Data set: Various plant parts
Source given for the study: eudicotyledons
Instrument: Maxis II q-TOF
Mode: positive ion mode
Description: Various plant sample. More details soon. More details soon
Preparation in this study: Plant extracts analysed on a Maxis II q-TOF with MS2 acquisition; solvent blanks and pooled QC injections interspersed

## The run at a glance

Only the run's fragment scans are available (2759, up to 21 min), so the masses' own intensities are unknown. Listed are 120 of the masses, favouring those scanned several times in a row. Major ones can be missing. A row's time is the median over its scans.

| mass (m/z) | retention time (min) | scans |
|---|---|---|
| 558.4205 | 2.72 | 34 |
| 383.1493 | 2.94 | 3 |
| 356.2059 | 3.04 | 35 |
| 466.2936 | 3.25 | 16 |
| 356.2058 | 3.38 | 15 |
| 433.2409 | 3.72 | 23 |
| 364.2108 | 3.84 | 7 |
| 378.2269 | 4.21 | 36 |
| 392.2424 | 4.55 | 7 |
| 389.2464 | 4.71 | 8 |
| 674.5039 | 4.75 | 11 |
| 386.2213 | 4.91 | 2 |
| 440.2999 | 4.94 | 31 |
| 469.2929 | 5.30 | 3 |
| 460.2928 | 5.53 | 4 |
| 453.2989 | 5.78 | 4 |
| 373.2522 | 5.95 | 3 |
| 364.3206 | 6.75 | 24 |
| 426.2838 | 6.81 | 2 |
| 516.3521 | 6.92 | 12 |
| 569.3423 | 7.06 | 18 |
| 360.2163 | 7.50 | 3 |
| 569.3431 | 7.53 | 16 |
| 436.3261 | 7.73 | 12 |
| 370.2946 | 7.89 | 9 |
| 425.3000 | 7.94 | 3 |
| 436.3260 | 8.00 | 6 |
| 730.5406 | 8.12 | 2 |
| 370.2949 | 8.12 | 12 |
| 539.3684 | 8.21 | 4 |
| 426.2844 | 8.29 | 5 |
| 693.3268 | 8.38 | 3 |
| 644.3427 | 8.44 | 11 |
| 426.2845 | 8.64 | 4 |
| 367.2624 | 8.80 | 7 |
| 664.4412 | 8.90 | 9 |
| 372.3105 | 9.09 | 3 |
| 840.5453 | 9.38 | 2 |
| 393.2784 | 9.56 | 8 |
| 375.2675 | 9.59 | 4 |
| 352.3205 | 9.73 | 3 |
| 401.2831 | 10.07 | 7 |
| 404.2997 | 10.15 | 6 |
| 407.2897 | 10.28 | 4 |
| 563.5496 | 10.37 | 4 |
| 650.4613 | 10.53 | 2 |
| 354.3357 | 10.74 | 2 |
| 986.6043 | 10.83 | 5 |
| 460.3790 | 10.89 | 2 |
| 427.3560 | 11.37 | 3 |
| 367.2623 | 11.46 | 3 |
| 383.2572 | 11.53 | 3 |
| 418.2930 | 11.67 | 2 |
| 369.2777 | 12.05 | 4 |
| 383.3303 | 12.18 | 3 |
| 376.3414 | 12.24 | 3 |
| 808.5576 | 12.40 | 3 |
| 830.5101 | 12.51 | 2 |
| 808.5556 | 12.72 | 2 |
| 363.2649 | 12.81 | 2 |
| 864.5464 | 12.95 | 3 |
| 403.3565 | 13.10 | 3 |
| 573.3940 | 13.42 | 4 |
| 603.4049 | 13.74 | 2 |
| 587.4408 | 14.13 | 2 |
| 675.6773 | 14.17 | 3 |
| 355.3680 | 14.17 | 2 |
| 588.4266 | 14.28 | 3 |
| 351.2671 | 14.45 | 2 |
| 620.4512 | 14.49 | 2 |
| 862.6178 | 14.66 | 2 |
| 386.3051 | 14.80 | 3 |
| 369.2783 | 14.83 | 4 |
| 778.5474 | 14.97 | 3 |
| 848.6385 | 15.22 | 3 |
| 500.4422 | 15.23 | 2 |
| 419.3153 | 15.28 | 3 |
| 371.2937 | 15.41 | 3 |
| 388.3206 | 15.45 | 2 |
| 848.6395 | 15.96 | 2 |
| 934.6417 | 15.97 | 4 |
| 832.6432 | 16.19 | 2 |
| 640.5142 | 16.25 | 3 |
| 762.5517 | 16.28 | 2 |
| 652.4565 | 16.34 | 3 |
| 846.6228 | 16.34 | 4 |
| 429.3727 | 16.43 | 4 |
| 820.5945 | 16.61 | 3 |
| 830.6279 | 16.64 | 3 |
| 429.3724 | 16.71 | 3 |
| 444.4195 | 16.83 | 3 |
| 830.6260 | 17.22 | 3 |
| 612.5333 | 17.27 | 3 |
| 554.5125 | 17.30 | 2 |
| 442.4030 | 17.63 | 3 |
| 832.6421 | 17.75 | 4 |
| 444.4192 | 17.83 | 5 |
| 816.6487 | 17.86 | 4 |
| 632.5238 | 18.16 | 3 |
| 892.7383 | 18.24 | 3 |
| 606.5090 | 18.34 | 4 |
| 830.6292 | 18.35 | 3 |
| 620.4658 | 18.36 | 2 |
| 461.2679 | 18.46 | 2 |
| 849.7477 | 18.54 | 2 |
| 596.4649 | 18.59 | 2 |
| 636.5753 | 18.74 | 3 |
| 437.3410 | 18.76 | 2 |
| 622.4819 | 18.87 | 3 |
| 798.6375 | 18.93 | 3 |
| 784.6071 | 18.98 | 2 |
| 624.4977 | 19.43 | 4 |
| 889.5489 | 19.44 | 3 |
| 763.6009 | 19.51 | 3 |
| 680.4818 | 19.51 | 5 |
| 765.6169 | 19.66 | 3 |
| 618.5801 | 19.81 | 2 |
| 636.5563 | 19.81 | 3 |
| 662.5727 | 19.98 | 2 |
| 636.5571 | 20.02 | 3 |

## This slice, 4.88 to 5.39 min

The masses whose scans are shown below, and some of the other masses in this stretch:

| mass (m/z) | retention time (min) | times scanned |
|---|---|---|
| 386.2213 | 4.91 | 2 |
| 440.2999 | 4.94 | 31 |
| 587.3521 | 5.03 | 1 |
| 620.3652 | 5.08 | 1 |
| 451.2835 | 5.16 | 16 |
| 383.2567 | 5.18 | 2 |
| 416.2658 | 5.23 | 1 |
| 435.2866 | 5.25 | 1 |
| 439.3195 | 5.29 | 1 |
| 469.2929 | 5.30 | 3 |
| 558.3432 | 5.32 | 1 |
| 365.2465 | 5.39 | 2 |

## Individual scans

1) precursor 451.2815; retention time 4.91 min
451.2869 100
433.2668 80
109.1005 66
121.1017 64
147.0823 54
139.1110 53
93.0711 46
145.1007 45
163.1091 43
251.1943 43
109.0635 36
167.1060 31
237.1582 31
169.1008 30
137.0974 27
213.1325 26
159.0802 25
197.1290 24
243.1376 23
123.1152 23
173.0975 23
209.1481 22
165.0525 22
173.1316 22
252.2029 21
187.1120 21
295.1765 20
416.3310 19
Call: Low-mass fragments fit 169.1008 C13H13+, 145.1007 C11H13+, 109.1005 C8H13+.

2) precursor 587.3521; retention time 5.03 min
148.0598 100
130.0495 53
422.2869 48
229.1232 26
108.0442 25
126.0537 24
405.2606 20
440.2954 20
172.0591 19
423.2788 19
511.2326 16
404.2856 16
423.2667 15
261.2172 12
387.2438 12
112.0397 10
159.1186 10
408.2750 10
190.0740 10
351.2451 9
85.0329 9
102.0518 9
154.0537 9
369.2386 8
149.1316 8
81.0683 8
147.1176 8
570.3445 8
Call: Tentative composition C29H51N2O10+. Confidence 0.55.
Peaks:
  m/z 108.0442 C6H6NO+
  m/z 112.0397 C5H6NO2+
  m/z 126.0537 C6H8NO2+
  m/z 130.0495 C5H8NO3+
  m/z 148.0598 C5H10NO4+
  m/z 172.0591 C7H10NO4+
  m/z 261.2172 C13H29N2O3+
  m/z 369.2386 C19H33N2O5+
  m/z 405.2606 C24H37O5+ (C5H14N2O5 lost)
  m/z 422.2869 C24H40NO5+ (C5H11NO5 lost)
  m/z 423.2667 C19H39N2O8+ (C10H12O2 lost)

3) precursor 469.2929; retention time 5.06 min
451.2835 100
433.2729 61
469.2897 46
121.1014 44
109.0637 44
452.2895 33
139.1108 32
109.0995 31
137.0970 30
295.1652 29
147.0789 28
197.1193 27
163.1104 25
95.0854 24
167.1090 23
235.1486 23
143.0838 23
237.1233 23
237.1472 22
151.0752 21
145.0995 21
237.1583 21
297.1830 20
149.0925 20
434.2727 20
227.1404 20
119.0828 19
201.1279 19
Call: Tentative composition C29H41O5+.

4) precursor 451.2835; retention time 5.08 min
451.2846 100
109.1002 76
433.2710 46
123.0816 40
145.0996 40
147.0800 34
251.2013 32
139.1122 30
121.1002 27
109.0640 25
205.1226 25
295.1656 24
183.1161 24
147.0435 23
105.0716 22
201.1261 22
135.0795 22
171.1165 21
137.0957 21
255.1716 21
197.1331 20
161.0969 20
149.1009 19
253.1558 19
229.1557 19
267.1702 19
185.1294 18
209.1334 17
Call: The ion is C29H39O4+.

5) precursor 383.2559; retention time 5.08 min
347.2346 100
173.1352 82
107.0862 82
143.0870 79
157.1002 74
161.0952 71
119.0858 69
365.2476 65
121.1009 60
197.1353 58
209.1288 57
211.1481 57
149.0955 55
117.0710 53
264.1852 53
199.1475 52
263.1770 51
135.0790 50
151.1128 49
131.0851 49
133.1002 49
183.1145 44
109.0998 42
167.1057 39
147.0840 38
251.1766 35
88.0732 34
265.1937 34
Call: Tentative composition C25H35O3+. Confidence 0.56.
Peaks:
  m/z 119.0858 C9H11+
  m/z 131.0851 C10H11+
  m/z 135.0790 C9H11O+
  m/z 149.0955 C10H13O+
  m/z 157.1002 C12H13+
  m/z 161.0952 C11H13O+
  m/z 167.1057 C10H15O2+
  m/z 199.1475 C15H19+ (C10H16O3 lost)
  m/z 211.1481 C16H19+ (C9H16O3 lost)
  m/z 264.1852 C20H24+•
  m/z 265.1937 C20H25+ (C5H10O3 lost)
  m/z 347.2346 C25H31O+ (2 H2O lost)
  m/z 365.2476 C25H33O2+ (H2O lost)

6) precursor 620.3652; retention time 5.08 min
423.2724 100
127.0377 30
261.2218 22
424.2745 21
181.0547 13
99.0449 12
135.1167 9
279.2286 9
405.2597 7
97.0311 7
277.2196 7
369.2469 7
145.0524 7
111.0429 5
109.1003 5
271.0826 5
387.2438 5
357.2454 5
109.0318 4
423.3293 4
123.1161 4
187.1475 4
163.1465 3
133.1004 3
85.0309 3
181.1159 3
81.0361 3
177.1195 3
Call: Ion C30H54NO12+, likely [M+NH4]+ of C30H50O12; structure open. Confidence 0.95. Likely class: Fatty Acyls.
Peaks:
  m/z 109.1003 C8H13+
  m/z 111.0429 C6H7O2+
  m/z 127.0377 C6H7O3+
  m/z 369.2469 C17H37O8+
  m/z 423.2724 C24H39O6+ (C6H15NO6 lost)
Ranked candidates for C30H50O12 [M+NH4]+:
  0.06 CCC=CCC=CCC=CCCCCCCCC(=O)OCC1(OC2OC(CO)C(O)C(O)C2O)OC(CO)C(O)C1O
  0.05 CCC=CCC=CCC=CCCCCCCCC(=O)OCC1OC(CO)(OC2OC(CO)C(O)C(O)C2O)C(O)C1O
  0.05 CCC=CCC=CCC=CCCCCCCCC(=O)OCC1OC(OC2(CO)OC(CO)C(O)C2O)C(O)C(O)C1O
  0.84 not listed

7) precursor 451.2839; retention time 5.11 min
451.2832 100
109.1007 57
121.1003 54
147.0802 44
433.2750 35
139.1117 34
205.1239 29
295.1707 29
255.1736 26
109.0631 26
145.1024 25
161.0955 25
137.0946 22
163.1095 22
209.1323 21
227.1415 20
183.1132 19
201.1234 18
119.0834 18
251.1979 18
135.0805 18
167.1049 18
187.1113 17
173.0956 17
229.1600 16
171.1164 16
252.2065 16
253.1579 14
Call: Low-mass fragments fit 171.1164 C13H15+, 139.1117 C9H15O+, 135.0805 C9H11O+, 109.1007 C8H13+.

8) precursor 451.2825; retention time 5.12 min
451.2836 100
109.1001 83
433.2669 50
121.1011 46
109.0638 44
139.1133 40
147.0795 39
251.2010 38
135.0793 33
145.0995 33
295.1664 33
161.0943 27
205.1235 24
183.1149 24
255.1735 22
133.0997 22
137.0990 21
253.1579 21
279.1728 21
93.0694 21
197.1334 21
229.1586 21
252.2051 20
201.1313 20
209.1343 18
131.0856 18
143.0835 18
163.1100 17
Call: Low-mass fragments fit 131.0856 C10H11+, 109.1001 C8H13+, 93.0694 C7H9+.

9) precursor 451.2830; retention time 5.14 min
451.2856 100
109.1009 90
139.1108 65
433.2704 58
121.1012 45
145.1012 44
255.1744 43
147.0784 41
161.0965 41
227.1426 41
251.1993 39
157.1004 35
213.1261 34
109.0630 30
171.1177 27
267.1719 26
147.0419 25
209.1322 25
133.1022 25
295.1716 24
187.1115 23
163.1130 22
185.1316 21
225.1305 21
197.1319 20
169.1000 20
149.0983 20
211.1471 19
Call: Low-mass fragments fit 169.1000 C13H13+, 157.1004 C12H13+, 145.1012 C11H13+, 109.1009 C8H13+.

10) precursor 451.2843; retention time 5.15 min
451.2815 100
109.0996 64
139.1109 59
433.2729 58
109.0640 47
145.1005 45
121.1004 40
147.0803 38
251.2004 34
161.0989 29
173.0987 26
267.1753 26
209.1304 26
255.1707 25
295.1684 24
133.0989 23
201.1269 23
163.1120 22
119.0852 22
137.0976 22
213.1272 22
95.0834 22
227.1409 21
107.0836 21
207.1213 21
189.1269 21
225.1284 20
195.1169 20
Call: The ion is C29H39O4+. Confidence 0.98.
Peaks:
  m/z 109.0640 C7H9O+
  m/z 119.0852 C9H11+
  m/z 139.1109 C9H15O+
  m/z 145.1005 C11H13+
  m/z 147.0803 C10H11O+
  m/z 163.1120 C11H15O+
  m/z 189.1269 C13H17O+
  m/z 195.1169 C15H15+
  m/z 201.1269 C14H17O+
  m/z 213.1272 C15H17O+
  m/z 251.2004 C16H27O2+
  m/z 295.1684 C20H23O2+ (C9H16O2 lost)
  m/z 433.2729 C29H37O3+ (H2O lost)
  m/z 451.2815 C29H39O4+ (precursor)

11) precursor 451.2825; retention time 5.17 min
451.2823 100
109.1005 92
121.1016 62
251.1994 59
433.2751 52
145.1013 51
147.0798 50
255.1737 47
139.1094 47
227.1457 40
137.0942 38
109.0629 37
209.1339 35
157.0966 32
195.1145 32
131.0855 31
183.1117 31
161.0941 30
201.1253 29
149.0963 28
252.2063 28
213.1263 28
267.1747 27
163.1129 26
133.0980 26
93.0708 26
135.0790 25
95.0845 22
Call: Low-mass fragments fit 157.0966 C7H13N2O2+, 149.0963 C10H13O+, 145.1013 C11H13+, 131.0855 C10H11+, 109.1005 C8H13+, 95.0845 C7H11+.

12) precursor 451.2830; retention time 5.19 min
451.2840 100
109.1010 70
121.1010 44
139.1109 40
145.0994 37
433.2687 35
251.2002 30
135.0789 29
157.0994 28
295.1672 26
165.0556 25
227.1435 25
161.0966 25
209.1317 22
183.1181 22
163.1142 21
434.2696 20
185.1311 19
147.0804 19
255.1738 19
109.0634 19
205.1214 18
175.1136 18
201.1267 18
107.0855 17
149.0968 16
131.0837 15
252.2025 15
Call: Low-mass fragments fit 109.1010 C8H13+, 107.0855 C8H11+.

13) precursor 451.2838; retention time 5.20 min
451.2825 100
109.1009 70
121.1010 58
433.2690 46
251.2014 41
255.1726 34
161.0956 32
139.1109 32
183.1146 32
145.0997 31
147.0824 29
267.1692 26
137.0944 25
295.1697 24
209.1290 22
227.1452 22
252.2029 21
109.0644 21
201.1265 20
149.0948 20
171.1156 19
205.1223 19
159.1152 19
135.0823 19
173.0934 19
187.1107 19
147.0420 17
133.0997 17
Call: Low-mass fragments fit 171.1156 C13H15+, 109.1009 C8H13+, 109.0644 C7H9O+.

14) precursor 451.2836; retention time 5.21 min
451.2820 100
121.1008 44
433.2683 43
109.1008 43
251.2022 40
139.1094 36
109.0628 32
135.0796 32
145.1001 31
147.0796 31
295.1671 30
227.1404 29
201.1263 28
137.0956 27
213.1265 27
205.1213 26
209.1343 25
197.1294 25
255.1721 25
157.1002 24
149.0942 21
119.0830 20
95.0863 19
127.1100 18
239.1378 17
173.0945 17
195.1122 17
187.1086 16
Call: The ion is C29H39O4+.

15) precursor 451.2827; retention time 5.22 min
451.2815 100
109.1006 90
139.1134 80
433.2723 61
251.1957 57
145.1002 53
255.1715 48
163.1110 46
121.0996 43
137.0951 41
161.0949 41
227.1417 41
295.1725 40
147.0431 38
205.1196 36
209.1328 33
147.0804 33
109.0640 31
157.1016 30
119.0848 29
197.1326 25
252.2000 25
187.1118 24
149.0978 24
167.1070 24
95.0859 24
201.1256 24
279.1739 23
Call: The ion is C29H39O4+. Confidence 0.98.
Peaks:
  m/z 95.0859 C7H11+
  m/z 109.0640 C7H9O+
  m/z 109.1006 C8H13+
  m/z 119.0848 C9H11+
  m/z 137.0951 C9H13O+
  m/z 145.1002 C11H13+
  m/z 147.0431 C9H7O2+
  m/z 147.0804 C10H11O+
  m/z 157.1016 C12H13+
  m/z 161.0949 C11H13O+
  m/z 163.1110 C11H15O+
  m/z 167.1070 C10H15O2+
  m/z 187.1118 C13H15O+
  m/z 197.1326 C15H17+
  m/z 227.1417 C16H19O+
  m/z 279.1739 C20H23O+ (C9H16O3 lost)
  m/z 433.2723 C29H37O3+ (H2O lost)
  m/z 451.2815 C29H39O4+ (precursor)

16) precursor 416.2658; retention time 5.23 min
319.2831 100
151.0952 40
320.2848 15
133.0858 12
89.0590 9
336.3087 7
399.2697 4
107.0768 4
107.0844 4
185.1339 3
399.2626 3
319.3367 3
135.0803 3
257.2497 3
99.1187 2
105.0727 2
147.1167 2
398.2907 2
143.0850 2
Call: [M+NH4]+ of C18H38O7S; a weak lead is 2-[2-(2-dodecoxyethoxy)ethoxy]ethyl hydrogen sulfate, CCCCCCCCCCCCOCCOCCOCCOS(=O)(=O)O or something close to it. Confidence 0.60.
Peaks:
  m/z 89.0590 C4H9O2+
  m/z 151.0952 C6H15O4+
  m/z 319.2831 C18H39O4+ (H3NO3S lost)

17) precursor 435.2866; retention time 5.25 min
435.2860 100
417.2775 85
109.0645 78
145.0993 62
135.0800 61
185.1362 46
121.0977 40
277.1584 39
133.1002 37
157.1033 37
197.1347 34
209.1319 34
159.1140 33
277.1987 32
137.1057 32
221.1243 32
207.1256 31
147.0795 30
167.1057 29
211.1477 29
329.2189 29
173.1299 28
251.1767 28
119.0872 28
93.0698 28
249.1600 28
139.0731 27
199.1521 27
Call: Tentative composition C27H40NaO3+. This ion alone may not settle the call. Confidence 0.73.
Peaks:
  m/z 93.0698 C7H9+
  m/z 109.0645 C7H9O+
  m/z 135.0800 C9H11O+
  m/z 139.0731 C6H12NaO2+
  m/z 147.0795 C10H11O+
  m/z 167.1057 C10H15O2+
  m/z 209.1319 C16H17+
  m/z 211.1477 C16H19+
  m/z 435.2860 C27H40NaO3+ (precursor)

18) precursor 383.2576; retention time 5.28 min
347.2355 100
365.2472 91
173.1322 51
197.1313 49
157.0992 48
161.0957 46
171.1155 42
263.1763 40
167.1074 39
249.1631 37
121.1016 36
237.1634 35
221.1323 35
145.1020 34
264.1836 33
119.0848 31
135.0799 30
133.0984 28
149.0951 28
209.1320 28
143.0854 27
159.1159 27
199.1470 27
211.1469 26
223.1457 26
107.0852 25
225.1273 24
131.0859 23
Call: Precursor ion composition C25H35O3+; no structure assigned.
Peaks:
  m/z 107.0852 C8H11+
  m/z 119.0848 C9H11+
  m/z 131.0859 C10H11+
  m/z 135.0799 C9H11O+
  m/z 143.0854 C11H11+
  m/z 149.0951 C10H13O+
  m/z 159.1159 C12H15+
  m/z 161.0957 C11H13O+
  m/z 171.1155 C13H15+
  m/z 197.1313 C15H17+ (C10H18O3 lost)
  m/z 199.1470 C15H19+ (C10H16O3 lost)
  m/z 209.1320 C16H17+ (C9H18O3 lost)
  m/z 211.1469 C16H19+ (C9H16O3 lost)
  m/z 221.1323 C17H17+ (C8H18O3 lost)
  m/z 225.1273 C16H17O+ (C9H18O2 lost)
  m/z 237.1634 C18H21+ (C7H14O3 lost)
  m/z 249.1631 C19H21+ (C6H14O3 lost)
  m/z 347.2355 C25H31O+ (2 H2O lost)
  m/z 365.2472 C25H33O2+ (H2O lost)

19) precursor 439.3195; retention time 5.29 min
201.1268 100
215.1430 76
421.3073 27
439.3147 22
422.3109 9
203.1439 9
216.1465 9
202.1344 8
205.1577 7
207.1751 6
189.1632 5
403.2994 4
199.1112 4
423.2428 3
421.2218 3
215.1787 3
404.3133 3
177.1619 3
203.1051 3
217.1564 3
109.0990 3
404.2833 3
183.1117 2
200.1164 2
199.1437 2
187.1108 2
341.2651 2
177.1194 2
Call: The ion is C29H43O3+. Confidence 1.00.
Peaks:
  m/z 189.1632 C14H21+
  m/z 201.1268 C14H17O+
  m/z 205.1577 C14H21O+
  m/z 215.1430 C15H19O+
  m/z 421.3073 C29H41O2+ (H2O lost)
  m/z 439.3147 C29H43O3+ (precursor)

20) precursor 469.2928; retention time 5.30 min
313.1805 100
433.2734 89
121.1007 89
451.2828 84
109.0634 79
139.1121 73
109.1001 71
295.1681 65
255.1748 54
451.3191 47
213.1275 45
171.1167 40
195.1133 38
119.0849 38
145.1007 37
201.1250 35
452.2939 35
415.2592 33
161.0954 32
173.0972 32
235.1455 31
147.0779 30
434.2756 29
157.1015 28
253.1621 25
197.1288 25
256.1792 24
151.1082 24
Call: Tentative composition C29H41O5+. Confidence 0.58.
Peaks:
  m/z 109.0634 C7H9O+
  m/z 109.1001 C8H13+
  m/z 119.0849 C9H11+
  m/z 139.1121 C9H15O+
  m/z 145.1007 C11H13+
  m/z 157.1015 C12H13+
  m/z 161.0954 C11H13O+
  m/z 171.1167 C13H15+
  m/z 213.1275 C15H17O+
  m/z 295.1681 C20H23O2+ (C9H18O3 lost)
  m/z 433.2734 C29H37O3+ (2 H2O lost)
  m/z 451.2828 C29H39O4+ (H2O lost)

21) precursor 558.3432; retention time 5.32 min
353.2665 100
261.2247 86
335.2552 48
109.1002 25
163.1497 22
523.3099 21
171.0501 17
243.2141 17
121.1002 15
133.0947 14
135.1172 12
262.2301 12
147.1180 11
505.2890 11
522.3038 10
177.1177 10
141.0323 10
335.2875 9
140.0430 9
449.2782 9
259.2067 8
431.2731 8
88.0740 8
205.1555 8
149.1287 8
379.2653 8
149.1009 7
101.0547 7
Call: Tentative composition C29H52NO7S+. Confidence 0.60.
Peaks:
  m/z 109.1002 C8H13+
  m/z 171.0501 C4H11O7+
  m/z 243.2141 C15H31S+
  m/z 261.2247 C15H33OS+
  m/z 353.2665 C21H37O4+
  m/z 379.2653 C23H39O2S+ (C6H13NO5 lost)

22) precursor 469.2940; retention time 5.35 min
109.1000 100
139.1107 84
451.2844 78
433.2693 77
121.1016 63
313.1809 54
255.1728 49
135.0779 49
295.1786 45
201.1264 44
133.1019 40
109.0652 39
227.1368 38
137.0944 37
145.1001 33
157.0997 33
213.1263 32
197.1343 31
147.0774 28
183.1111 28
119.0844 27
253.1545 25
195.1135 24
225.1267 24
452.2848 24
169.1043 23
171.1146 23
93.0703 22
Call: The ion is C29H41O5+.

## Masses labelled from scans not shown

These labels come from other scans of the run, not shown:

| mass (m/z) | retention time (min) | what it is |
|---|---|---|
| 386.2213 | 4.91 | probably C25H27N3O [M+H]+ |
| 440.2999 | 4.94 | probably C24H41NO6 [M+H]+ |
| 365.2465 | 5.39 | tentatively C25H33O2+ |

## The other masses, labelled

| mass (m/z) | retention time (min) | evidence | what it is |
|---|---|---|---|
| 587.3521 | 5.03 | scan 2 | tentatively C29H51N2O10+ |
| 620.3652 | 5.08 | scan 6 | probably C30H50O12 [M+NH4]+ |
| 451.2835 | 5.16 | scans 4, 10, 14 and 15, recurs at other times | probably C29H39O4+ (perhaps background, or a peak's tail) |
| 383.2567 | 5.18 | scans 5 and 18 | tentatively C25H35O3+ |
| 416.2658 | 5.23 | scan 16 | tentatively 2-[2-(2-dodecoxyethoxy)ethoxy]ethyl hydrogen sulfate or an isomer, C18H38O7S [M+NH4]+, usually a lab contaminant |
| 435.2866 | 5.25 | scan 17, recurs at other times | tentatively C27H40NaO3+ (perhaps background, or a peak's tail) |
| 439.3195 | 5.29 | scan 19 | C29H43O3+ |
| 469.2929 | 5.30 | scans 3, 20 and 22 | tentatively C29H41O5+ |
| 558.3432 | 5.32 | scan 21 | tentatively C29H52NO7S+ |